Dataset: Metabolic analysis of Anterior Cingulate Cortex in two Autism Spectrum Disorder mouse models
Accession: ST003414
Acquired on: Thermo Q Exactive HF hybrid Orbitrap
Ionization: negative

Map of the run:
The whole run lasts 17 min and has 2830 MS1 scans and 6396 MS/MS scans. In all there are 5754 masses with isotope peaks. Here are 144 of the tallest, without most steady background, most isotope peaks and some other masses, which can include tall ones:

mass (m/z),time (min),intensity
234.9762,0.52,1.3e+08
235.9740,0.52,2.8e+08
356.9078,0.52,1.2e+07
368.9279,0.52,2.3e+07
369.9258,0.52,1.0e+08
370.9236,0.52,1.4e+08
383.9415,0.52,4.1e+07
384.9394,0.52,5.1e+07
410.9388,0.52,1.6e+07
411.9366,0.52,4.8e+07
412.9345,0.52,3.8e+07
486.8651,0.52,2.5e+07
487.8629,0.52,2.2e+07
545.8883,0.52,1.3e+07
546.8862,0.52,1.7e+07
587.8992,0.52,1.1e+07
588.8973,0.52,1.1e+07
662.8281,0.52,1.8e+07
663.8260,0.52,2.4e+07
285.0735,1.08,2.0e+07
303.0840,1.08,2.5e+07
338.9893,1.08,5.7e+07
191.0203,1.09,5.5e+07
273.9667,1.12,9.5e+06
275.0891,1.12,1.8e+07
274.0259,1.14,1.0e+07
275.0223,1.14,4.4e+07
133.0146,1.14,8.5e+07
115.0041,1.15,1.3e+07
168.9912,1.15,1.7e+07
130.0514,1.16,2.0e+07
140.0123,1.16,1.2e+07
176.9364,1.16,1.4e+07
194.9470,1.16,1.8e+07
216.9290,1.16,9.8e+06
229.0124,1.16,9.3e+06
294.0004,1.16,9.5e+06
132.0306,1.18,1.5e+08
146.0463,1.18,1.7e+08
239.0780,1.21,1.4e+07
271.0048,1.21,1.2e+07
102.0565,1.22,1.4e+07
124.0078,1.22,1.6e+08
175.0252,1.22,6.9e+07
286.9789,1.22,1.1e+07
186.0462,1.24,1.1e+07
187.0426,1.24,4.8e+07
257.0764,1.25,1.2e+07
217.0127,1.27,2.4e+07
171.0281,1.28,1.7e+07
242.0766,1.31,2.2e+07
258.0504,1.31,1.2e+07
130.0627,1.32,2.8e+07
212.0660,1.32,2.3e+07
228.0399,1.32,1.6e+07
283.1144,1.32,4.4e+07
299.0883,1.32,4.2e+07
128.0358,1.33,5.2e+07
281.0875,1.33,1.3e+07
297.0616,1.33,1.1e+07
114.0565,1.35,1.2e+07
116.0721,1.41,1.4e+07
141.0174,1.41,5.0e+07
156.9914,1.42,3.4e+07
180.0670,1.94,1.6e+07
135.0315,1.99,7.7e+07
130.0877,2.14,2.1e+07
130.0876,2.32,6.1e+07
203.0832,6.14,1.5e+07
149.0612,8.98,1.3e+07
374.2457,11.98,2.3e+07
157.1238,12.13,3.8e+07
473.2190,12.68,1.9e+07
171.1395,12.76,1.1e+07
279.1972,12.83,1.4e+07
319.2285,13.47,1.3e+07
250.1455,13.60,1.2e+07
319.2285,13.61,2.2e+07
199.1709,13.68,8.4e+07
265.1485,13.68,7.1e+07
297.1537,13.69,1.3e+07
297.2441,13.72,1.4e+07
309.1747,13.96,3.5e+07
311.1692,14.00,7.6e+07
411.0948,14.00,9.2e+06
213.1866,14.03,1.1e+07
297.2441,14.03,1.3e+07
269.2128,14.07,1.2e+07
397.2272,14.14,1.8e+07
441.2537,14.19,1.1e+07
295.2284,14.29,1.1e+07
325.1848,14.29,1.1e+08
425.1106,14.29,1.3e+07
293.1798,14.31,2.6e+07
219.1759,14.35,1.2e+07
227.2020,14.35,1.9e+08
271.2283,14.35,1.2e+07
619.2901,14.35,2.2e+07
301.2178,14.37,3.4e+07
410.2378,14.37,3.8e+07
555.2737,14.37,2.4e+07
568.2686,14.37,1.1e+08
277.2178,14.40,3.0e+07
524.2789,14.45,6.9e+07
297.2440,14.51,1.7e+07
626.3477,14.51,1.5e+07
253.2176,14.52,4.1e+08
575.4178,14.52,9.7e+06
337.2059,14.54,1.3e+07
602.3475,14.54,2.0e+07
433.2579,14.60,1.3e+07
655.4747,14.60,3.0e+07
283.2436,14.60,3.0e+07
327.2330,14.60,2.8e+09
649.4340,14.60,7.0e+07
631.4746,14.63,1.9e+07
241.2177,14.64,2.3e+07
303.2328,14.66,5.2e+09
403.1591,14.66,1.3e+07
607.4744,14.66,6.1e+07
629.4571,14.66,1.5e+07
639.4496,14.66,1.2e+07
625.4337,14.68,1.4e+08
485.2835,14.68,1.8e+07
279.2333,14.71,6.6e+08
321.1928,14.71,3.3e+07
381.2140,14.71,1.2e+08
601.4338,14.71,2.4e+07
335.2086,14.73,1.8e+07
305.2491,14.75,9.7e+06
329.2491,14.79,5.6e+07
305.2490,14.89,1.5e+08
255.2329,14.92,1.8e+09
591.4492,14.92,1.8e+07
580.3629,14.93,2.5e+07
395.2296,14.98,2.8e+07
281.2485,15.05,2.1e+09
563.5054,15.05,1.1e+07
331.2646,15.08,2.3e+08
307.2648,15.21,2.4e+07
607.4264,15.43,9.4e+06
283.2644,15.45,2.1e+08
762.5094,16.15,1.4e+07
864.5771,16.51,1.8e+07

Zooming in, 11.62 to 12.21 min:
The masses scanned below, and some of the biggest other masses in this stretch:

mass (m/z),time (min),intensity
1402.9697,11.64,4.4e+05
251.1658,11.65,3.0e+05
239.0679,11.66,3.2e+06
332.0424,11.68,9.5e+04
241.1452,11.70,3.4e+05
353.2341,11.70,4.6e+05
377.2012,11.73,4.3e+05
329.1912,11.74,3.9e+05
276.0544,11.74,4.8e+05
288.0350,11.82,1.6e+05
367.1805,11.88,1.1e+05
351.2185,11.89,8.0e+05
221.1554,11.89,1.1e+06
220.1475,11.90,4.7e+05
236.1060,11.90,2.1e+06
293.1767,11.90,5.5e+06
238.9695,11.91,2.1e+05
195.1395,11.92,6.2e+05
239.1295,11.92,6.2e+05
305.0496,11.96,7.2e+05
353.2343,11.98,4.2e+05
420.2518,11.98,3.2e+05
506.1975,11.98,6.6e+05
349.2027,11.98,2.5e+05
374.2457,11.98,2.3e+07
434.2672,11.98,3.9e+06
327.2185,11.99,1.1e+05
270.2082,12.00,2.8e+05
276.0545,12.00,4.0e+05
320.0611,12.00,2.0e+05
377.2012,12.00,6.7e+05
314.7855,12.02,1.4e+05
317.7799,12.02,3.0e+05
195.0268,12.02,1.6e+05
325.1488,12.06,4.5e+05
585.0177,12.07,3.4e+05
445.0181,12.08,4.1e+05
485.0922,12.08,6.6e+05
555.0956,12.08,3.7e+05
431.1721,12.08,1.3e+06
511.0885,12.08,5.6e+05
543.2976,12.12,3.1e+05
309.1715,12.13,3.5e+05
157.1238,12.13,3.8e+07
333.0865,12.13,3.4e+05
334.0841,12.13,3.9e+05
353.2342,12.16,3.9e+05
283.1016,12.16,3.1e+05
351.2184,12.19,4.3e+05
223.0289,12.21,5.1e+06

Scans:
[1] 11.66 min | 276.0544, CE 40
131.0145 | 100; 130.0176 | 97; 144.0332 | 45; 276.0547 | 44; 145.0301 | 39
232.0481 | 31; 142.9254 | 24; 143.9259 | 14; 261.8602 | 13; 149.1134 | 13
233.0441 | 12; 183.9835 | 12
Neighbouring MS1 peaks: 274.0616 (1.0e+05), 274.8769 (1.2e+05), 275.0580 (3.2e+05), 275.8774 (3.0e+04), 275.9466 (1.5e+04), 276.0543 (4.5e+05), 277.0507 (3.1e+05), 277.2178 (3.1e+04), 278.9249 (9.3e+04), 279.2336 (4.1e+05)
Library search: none. No confident formula.

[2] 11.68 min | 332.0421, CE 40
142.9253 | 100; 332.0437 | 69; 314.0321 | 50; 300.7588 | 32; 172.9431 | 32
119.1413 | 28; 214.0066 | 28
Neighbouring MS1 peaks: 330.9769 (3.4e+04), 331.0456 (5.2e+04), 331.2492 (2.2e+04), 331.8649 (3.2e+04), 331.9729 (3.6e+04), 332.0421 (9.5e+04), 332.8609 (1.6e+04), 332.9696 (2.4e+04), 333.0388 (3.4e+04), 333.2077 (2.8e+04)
Reads as inorganic or metal-containing ion. This scan alone may not settle the call.

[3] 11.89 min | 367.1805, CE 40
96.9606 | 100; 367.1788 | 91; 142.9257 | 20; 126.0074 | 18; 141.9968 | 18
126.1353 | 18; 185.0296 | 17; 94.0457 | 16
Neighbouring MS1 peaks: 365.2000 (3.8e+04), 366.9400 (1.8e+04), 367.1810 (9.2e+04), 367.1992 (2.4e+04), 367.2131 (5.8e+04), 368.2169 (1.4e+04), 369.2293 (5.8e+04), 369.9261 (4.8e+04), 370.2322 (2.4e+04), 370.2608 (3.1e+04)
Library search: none. Ranked ion formulas (unconfirmed): C16H31O7S- 0.13. The spectrum may be mixed.

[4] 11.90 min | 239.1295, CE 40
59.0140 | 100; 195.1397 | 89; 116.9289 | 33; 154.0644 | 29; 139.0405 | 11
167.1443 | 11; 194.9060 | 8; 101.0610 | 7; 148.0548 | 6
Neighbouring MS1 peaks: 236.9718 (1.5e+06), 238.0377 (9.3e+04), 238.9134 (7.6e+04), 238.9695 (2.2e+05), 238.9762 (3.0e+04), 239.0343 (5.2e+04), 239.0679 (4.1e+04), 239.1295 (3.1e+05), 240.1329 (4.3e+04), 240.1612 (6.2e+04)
Composition C13H19O4-; not identified further.
Peaks:
195.1397 C12H19O2- loss of CO2
167.1443 C11H19O- loss of C2O3
154.0644 C8H10O3-•
139.0405 C7H7O3- loss of C6H12O
101.0610 C5H9O2- loss of C8H10O2
59.0140 C2H3O2- loss of C11H16O2

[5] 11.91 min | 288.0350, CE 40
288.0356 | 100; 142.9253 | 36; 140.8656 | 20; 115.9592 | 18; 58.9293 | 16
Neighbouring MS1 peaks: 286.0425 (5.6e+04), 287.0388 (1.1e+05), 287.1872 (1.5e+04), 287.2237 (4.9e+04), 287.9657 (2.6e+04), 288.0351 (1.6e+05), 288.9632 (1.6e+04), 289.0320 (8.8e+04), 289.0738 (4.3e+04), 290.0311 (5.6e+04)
Reads as inorganic or metal-containing ion.

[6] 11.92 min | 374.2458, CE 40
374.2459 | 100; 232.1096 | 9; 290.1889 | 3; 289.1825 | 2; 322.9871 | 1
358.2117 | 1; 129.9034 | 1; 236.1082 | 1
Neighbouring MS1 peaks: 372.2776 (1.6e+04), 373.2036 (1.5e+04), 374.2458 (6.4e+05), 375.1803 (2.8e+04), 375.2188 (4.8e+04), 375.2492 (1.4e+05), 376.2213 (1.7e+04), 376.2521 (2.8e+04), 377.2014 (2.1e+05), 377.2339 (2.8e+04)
Tentatively CC(C)(C)C(=O)Nc1cc(NC(=O)C(C)(C)C)cc(NC(=O)C(C)(C)C)c1 (C21H33N3O3, [M-H]-). Class: Benzene and substituted derivatives.
Candidates for C21H33N3O3 [M-H]-, with the chance of each:
CC(C)(C)C(=O)Nc1cc(NC(=O)C(C)(C)C)cc(NC(=O)C(C)(C)C)c1: 62%
CC(C)(C)C(=O)Nc1ccc(NC(=O)C(C)(C)C)c(NC(=O)C(C)(C)C)c1: 3%
none of these: 35%
Peaks:
374.2459 C21H32N3O3- precursor
290.1889 C16H24N3O2- loss of C5H8O
289.1825 C18H25O3- loss of C3H7N3
232.1096 C12H14N3O2- loss of C9H18O

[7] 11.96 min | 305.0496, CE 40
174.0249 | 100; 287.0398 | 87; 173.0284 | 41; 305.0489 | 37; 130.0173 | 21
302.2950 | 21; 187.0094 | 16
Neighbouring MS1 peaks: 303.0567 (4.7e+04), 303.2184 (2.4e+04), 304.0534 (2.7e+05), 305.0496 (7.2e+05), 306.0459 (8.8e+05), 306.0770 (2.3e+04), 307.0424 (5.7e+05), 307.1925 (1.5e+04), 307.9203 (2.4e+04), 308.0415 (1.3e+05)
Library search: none. Ranked ion formulas (unconfirmed): C14H11FN2O3P- 0.54. If right, neutral C14H12FN2O3P, [M-H]-. Precursor loses H2O to 287.0398.

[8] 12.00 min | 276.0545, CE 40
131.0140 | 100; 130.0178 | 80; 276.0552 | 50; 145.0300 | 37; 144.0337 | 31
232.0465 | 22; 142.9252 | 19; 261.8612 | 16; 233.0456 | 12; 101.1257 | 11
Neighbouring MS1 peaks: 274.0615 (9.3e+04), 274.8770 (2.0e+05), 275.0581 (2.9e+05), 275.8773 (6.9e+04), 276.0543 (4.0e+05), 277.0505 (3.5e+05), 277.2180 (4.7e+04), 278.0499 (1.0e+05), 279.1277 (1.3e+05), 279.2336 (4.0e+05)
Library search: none. Ranked ion formulas (unconfirmed): C13H11ClN3O2- 0.17.

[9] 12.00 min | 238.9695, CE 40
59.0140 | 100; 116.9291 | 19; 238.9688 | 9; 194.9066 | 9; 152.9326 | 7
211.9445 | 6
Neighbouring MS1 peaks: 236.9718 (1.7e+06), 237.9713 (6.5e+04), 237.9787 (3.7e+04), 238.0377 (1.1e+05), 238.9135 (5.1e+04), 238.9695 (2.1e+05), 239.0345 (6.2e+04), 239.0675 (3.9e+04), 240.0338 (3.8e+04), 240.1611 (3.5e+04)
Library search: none. Ranked ion formulas (unconfirmed): C6H7O6S2- 0.10.

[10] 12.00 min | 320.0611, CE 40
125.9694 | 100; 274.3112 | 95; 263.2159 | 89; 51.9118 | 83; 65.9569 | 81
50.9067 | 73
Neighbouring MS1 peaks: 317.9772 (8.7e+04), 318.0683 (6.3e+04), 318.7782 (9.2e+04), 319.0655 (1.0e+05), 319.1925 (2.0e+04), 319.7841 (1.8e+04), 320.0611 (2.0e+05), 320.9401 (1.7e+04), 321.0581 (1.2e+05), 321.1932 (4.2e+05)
Reads as inorganic or metal-containing ion.

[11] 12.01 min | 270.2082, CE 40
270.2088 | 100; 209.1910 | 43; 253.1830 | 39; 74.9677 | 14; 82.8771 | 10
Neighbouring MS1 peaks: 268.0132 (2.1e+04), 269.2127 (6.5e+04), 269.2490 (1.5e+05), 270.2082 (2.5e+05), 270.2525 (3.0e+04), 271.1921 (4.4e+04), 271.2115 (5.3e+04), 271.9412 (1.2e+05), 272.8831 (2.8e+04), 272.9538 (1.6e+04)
Composition C15H28NO3-; not identified further. This scan alone may not settle the call.

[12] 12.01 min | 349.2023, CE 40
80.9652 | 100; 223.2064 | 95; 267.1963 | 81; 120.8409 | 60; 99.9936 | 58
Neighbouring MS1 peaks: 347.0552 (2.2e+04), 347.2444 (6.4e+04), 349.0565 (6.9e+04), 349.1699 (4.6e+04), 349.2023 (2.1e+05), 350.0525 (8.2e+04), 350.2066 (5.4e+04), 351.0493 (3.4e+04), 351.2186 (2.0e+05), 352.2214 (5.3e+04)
Tentative composition C20H29O5-. Some main peaks are unassigned, so the spectrum may be mixed.

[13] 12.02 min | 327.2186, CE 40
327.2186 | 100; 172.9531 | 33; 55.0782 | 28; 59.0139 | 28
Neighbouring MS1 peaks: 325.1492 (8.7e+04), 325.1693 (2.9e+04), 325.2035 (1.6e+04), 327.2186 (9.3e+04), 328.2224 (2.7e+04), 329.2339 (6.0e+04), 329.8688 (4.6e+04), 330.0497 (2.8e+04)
Tentative composition C18H31O5-.

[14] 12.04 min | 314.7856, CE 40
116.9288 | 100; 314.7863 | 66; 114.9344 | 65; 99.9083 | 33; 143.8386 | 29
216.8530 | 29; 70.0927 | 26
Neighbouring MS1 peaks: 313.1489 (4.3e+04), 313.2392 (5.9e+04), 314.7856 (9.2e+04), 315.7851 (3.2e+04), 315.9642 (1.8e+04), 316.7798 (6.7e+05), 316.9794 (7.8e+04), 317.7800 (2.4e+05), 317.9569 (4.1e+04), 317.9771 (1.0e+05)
Reads as inorganic or metal-containing ion.

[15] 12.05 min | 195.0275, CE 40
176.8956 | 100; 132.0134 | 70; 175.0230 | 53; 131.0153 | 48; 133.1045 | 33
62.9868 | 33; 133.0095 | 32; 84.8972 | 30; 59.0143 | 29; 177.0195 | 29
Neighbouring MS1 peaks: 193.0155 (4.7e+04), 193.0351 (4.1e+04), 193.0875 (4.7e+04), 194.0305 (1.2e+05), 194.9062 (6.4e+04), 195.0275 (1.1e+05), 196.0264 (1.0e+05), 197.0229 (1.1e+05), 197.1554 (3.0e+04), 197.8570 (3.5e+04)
Reads as inorganic or metal-containing ion. This scan alone may not settle the call.

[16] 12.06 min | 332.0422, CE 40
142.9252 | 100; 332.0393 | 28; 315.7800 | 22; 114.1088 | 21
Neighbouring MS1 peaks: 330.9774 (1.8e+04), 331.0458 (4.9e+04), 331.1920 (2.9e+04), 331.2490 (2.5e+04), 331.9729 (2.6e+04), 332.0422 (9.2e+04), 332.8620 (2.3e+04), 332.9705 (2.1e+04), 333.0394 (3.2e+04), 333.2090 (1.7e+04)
Reads as inorganic or metal-containing ion. This scan alone may not settle the call.

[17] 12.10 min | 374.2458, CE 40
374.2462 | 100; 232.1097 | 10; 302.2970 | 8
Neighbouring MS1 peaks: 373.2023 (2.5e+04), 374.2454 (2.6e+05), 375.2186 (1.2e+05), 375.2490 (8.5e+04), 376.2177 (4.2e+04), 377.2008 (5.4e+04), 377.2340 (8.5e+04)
Tentatively CC(C)(C)C(=O)Nc1cc(NC(=O)C(C)(C)C)cc(NC(=O)C(C)(C)C)c1 (C21H33N3O3, [M-H]-). This scan alone may not settle the call.
Candidates for C21H33N3O3 [M-H]-, with the chance of each:
CC(C)(C)C(=O)Nc1cc(NC(=O)C(C)(C)C)cc(NC(=O)C(C)(C)C)c1: 59%
CC(C)(C)C(=O)Nc1ccc(NC(=O)C(C)(C)C)c(NC(=O)C(C)(C)C)c1: 3%
none of these: 38%
Peaks:
374.2462 C21H32N3O3- precursor
232.1097 C12H14N3O2- loss of C9H18O

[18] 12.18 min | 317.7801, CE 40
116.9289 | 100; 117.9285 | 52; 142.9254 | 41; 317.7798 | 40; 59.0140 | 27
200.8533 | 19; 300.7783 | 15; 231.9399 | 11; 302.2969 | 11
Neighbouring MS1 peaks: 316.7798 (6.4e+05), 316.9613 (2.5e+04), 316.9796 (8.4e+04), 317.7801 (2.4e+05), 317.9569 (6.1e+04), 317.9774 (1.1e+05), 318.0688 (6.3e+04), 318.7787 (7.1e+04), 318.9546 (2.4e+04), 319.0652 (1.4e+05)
Reads as inorganic or metal-containing ion. The spectrum may be mixed.

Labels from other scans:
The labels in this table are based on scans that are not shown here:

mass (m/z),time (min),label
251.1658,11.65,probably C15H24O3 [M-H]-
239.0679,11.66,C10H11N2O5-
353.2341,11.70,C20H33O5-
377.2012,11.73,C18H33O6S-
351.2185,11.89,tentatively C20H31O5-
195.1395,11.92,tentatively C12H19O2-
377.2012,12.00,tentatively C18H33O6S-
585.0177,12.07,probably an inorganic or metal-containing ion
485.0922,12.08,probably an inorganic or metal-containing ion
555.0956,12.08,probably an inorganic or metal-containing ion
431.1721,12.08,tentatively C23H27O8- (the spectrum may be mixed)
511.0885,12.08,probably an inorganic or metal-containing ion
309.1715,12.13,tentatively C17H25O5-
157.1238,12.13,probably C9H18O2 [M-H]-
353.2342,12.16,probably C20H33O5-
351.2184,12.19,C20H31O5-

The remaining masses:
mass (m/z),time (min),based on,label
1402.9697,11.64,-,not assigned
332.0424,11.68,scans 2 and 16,probably an inorganic or metal-containing ion
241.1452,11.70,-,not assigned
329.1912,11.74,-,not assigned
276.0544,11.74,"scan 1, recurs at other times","not assigned (perhaps background, or a peak's tail)"
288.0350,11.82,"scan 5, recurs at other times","probably an inorganic or metal-containing ion (perhaps background, or a peak's tail)"
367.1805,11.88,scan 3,not assigned
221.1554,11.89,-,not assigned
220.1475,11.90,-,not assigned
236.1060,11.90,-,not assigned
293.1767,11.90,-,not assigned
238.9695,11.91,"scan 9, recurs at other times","not assigned (perhaps background, or a peak's tail)"
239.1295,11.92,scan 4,C13H19O4-
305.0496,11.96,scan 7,not assigned
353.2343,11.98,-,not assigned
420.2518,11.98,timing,"probably [M+HCOO]- of the molecule that gives 374.2457 (C21H33N3O3), usually a lab contaminant"
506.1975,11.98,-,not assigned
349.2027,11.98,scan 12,tentatively C20H29O5- (the spectrum may be mixed)
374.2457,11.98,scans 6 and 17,"tentatively CC(C)(C)C(=O)Nc1cc(NC(=O)C(C)(C)C)cc(NC(=O)C(C)(C)C)c1, C21H33N3O3 [M-H]-, usually a lab contaminant"
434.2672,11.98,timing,"probably [M+CH3COO]- of the molecule that gives 374.2457 (C21H33N3O3), usually a lab contaminant"
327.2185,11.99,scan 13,tentatively C18H31O5-
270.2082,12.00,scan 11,probably C15H28NO3-
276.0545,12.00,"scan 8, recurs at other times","not assigned (perhaps background, or a peak's tail)"
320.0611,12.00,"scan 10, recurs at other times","probably an inorganic or metal-containing ion (perhaps background, or a peak's tail)"
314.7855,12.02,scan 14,probably an inorganic or metal-containing ion
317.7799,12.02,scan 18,probably an inorganic or metal-containing ion
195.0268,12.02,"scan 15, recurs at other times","probably an inorganic or metal-containing ion (perhaps background, or a peak's tail)"
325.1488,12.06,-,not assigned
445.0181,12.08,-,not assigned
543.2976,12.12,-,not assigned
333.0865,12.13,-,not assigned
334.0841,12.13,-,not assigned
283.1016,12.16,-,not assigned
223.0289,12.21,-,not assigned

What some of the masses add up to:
- At 11.98 min, 3 masses probably come from one molecule, tentatively CC(C)(C)C(=O)Nc1cc(NC(=O)C(C)(C)C)cc(NC(=O)C(C)(C)C)c1 (C21H33N3O3), usually a lab contaminant: 374.2457 [M-H]-, 420.2518 [M+HCOO]- and 434.2672 [M+CH3COO]-.